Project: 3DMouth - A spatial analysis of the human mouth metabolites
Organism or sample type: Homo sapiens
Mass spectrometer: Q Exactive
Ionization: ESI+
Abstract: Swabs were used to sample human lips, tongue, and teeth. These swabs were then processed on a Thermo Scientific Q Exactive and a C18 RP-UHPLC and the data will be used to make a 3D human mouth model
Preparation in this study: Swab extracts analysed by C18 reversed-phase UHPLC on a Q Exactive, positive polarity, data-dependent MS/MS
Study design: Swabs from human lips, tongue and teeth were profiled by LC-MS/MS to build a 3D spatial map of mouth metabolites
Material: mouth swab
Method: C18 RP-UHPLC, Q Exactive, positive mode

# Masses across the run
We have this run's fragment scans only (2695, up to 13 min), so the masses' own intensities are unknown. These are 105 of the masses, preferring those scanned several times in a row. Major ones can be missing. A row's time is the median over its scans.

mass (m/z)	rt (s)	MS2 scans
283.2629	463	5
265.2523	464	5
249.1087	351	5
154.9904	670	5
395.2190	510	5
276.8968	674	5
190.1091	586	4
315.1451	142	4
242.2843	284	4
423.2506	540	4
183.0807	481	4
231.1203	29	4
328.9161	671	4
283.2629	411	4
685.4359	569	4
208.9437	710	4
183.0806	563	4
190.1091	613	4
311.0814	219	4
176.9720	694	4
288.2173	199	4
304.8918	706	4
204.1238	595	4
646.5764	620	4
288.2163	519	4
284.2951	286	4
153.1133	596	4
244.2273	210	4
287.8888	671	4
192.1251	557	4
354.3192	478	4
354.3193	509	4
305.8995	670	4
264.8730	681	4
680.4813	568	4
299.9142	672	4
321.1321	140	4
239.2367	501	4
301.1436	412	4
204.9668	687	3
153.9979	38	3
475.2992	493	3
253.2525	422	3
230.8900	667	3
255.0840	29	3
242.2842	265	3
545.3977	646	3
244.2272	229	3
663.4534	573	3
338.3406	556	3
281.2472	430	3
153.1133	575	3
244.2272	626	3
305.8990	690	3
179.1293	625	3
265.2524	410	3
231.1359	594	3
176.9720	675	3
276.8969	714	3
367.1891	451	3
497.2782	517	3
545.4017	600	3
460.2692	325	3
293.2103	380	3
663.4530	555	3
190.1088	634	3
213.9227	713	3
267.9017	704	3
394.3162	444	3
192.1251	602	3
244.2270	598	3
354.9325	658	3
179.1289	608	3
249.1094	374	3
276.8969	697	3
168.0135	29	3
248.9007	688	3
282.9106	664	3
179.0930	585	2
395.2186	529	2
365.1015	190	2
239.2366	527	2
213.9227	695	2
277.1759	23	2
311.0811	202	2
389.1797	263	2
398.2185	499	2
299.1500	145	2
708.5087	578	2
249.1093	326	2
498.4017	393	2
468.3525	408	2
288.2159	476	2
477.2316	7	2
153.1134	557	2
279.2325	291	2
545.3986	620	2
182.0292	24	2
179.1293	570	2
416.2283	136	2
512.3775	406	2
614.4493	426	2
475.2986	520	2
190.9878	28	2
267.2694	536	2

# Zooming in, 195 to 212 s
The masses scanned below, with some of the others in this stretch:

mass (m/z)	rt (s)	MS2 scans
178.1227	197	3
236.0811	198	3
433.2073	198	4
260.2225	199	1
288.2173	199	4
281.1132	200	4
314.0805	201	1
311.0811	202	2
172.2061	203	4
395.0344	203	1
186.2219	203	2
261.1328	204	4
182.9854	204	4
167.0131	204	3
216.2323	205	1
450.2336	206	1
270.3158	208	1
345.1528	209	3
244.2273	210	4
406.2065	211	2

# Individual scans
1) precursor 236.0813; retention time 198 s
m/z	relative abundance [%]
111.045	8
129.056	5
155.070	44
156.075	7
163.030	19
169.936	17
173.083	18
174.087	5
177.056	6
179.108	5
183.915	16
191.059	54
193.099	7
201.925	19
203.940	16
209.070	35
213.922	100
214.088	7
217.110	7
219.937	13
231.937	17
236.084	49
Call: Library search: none. No formula scored well. Precursor loses HCN to 209.070, CH3NO to 191.059.

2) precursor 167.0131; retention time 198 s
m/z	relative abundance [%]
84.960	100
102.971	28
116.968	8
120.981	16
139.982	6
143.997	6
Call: Likely inorganic or metal-containing ion.

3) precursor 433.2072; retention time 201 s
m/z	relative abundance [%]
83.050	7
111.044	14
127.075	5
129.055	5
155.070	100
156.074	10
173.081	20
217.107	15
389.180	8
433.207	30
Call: Tentatively 1,4,7,14,17,20-hexaoxacyclohexacosane-8,13,21,26-tetrone, O=C1CCCCC(=O)OCCOCCOC(=O)CCCCC(=O)OCCOCCO1 (C20H32O10, [M+H]+). Class: Carboxylic acids and derivatives.
Candidates for C20H32O10 [M+H]+, with the chance of each: 1,4,7,14,17,20-hexaoxacyclohexacosane-8,13,21,26-tetrone, O=C1CCCCC(=O)OCCOCCOC(=O)CCCCC(=O)OCCOCCO1, p=67% | none of these, p=33%
Peak assignments: 83.050 = C5H7O+ | 111.044 = C6H7O2+ | 127.075 = C7H11O2+ | 129.055 = C6H9O3+ | 155.070 = C8H11O3+ | 173.081 = C8H13O4+ | 217.107 = C10H17O5+ | 389.180 = C18H29O9+ (C2H4O lost) | 433.207 = precursor

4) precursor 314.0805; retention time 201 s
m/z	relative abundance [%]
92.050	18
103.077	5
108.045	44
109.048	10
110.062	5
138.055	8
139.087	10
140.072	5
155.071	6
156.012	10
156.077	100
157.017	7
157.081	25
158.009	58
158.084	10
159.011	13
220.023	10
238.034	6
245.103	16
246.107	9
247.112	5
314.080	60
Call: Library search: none. No formula scored well. Low-mass fragments fit 110.062 C6H8NO+, 103.077 C5H11O2+, 92.050 C6H6N+.

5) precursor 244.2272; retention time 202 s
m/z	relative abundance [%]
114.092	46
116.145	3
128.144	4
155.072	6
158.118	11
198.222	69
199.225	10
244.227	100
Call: C14H30NO2+; most likely C14H29NO2 as [M+H]+. No structure assigned. Class: Carboxylic acids and derivatives. This scan alone may not settle the call.
Peak assignments: 114.092 = C6H12NO+ | 128.144 = C8H18N+ | 158.118 = C8H16NO2+ (C6H14 lost) | 198.222 = C13H28N+ (CH2O2 lost) | 244.227 = precursor

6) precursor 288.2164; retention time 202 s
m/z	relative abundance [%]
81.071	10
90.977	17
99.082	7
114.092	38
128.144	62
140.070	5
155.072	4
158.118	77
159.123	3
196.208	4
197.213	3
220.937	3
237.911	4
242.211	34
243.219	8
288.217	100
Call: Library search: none. Formula candidates: C15H30NO4+, score 0.66. If right, neutral C15H29NO4, [M+H]+. If C15H30NO4+: fragments: 196.208 C13H26N+, 158.118 C8H16NO2+, 155.072 C8H11O3+, 128.144 C8H18N+, 114.092 C6H12NO+, 99.082 C6H11O+, 81.071 C6H9+. Precursor loses CH2O2 to 242.211.

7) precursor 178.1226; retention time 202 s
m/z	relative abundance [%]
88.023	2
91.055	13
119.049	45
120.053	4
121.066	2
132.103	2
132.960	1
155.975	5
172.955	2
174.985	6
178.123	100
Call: The ion is C11H16NO+. This scan alone may not settle the call.
Peak assignments: 91.055 = C7H7+ (C4H9NO lost) | 119.049 = C8H7O+ (C3H9N lost) | 121.066 = C8H9O+ (C3H7N lost) | 178.123 = precursor

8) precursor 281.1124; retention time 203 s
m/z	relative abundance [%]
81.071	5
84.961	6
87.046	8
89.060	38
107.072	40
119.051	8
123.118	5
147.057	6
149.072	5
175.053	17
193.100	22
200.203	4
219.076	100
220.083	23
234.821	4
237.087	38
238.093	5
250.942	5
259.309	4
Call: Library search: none. Formula candidates: C13H17N2O5+, score 0.11. Low-mass fragments fit 89.060 C4H9O2+, 87.046 C4H7O2+, 81.071 C6H9+.

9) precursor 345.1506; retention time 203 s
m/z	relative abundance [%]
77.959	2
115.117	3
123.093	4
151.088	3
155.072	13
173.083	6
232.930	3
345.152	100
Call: Tentatively bis[2-(2-hydroxyethoxy)ethyl] hexanedioate, O=C(CCCCC(=O)OCCOCCO)OCCOCCO (C14H26O8, [M+Na]+). Class: Fatty Acyls. Another ion of the same compound would help confirm this.
Peak assignments: 155.072 = C8H11O3+ | 173.083 = C8H13O4+ | 345.152 = precursor

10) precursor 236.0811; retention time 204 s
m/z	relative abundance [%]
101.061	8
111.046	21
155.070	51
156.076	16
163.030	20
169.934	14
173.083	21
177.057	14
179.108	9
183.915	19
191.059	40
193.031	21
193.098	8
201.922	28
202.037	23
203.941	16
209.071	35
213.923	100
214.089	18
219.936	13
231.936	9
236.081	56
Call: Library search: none. No formula scored well. Precursor loses HCN to 209.071, CH3NO to 191.059. Low-mass fragments fit 111.046 C6H7O2+.

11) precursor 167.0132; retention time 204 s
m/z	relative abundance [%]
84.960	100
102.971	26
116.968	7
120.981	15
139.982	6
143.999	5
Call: Likely inorganic or metal-containing ion.

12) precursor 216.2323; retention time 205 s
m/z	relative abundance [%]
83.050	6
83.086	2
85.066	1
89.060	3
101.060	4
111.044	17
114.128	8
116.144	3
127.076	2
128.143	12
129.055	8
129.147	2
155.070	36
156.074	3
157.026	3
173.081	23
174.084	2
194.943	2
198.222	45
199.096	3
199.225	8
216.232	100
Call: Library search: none. No formula scored well. Precursor loses H2O to 198.222. Low-mass fragments fit 128.143 C8H18N+, 116.144 C7H18N+, 114.128 C7H16N+.

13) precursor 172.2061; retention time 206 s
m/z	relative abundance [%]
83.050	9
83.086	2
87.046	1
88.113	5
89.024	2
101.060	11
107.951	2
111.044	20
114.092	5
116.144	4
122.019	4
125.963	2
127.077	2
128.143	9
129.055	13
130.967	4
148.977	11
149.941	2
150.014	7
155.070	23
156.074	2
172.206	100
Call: Best ion formula, uncertain: C11H26N+. The call may need more than this one scan.

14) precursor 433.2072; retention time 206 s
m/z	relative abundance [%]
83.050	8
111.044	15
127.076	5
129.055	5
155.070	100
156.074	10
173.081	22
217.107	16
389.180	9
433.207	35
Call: Tentatively 1,4,7,14,17,20-hexaoxacyclohexacosane-8,13,21,26-tetrone, O=C1CCCCC(=O)OCCOCCOC(=O)CCCCC(=O)OCCOCCO1 (C20H32O10, [M+H]+). Class: Carboxylic acids and derivatives.
Candidates for C20H32O10 [M+H]+, with the chance of each: 1,4,7,14,17,20-hexaoxacyclohexacosane-8,13,21,26-tetrone, O=C1CCCCC(=O)OCCOCCOC(=O)CCCCC(=O)OCCOCCO1, p=67% | none of these, p=33%
Peak assignments: 83.050 = C5H7O+ | 111.044 = C6H7O2+ | 127.076 = C7H11O2+ | 129.055 = C6H9O3+ | 155.070 = C8H11O3+ | 173.081 = C8H13O4+ | 217.107 = C10H17O5+ | 389.180 = C18H29O9+ (C2H4O lost) | 433.207 = precursor

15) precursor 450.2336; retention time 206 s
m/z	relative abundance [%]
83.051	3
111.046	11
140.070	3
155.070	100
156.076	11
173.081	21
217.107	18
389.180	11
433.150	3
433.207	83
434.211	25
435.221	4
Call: Likely 1,4,7,14,17,20-hexaoxacyclohexacosane-8,13,21,26-tetrone, O=C1CCCCC(=O)OCCOCCOC(=O)CCCCC(=O)OCCOCCO1 (C20H32O10, [M+NH4]+). Class: Carboxylic acids and derivatives.
Candidates for C20H32O10 [M+NH4]+, with the chance of each: 1,4,7,14,17,20-hexaoxacyclohexacosane-8,13,21,26-tetrone, O=C1CCCCC(=O)OCCOCCOC(=O)CCCCC(=O)OCCOCCO1, p=74% | none of these, p=26%
Peak assignments: 111.046 = C6H7O2+ | 155.070 = C8H11O3+ | 173.081 = C8H13O4+ | 217.107 = C10H17O5+ | 389.180 = C18H29O9+ (C2H7NO lost) | 433.207 = C20H33O10+ (NH3 lost)

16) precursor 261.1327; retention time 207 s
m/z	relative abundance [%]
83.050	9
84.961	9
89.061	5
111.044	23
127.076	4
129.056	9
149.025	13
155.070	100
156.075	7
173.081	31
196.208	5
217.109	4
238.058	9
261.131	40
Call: Likely magnesium adduct ion: MgC12H19N3O2+.

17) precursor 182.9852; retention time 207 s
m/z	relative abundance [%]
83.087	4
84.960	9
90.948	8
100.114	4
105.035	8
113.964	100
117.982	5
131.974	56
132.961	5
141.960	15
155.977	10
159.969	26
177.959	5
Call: Likely inorganic or metal-containing ion.

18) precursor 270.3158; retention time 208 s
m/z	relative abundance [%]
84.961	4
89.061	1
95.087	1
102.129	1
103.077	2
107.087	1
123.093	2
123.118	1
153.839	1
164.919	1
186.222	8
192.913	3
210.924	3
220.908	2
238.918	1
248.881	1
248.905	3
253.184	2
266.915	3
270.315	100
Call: Best ion formula, uncertain: C18H40N+. This scan alone may not settle the call.

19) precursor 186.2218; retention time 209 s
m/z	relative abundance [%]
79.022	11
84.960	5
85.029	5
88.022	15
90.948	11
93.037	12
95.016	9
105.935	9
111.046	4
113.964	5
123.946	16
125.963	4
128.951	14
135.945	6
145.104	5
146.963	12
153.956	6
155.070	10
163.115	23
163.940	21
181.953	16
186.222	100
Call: Best ion formula, uncertain: C12H28N+. The call may need more than this one scan. Much of the strong signal is not assigned to this ion.

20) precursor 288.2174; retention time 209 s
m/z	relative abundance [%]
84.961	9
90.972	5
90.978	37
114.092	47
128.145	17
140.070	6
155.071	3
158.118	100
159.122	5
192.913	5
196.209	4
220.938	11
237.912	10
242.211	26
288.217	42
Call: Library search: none. No formula scored well. Precursor loses CH2O2 to 242.211. Low-mass fragments fit 128.145 C8H18N+.

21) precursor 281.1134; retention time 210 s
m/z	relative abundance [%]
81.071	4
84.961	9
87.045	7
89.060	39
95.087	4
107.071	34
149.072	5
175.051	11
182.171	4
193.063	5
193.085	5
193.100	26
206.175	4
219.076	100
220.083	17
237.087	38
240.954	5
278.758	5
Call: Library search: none. No formula scored well. Low-mass fragments fit 107.071 C4H11O3+, 89.060 C4H9O2+, 87.045 C4H7O2+.

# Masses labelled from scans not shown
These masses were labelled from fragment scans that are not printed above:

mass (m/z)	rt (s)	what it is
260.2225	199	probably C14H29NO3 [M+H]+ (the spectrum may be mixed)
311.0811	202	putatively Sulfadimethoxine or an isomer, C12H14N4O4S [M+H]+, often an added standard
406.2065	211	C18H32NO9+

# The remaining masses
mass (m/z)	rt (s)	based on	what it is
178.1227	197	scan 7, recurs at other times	probably C11H16NO+ (perhaps background, or a peak's tail)
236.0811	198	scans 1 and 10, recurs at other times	not assigned (perhaps background, or a peak's tail)
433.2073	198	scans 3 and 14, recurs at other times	tentatively 1,4,7,14,17,20-hexaoxacyclohexacosane-8,13,21,26-tetrone, C20H32O10 [M+H]+, usually a lab contaminant (perhaps background, or a peak's tail)
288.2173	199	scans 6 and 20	not assigned
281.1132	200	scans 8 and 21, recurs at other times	not assigned (perhaps background, or a peak's tail)
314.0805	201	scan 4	not assigned
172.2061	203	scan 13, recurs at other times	tentatively C11H26N+ (perhaps background, or a peak's tail)
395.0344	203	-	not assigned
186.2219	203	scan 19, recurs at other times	tentatively C12H28N+ (the spectrum may be mixed) (perhaps background, or a peak's tail)
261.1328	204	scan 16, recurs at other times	probably a magnesium adduct ion (perhaps background, or a peak's tail)
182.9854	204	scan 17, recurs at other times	probably an inorganic or metal-containing ion (perhaps background, or a peak's tail)
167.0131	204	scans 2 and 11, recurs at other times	probably an inorganic or metal-containing ion (perhaps background, or a peak's tail)
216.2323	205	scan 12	not assigned
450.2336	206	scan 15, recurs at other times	likely 1,4,7,14,17,20-hexaoxacyclohexacosane-8,13,21,26-tetrone, C20H32O10 [M+NH4]+, usually a lab contaminant (perhaps background, or a peak's tail)
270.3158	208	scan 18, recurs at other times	tentatively C18H40N+ (perhaps background, or a peak's tail)
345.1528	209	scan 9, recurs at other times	tentatively bis[2-(2-hydroxyethoxy)ethyl] hexanedioate, C14H26O8 [M+Na]+, usually a lab contaminant (perhaps background, or a peak's tail)
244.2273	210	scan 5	probably C14H29NO2 [M+H]+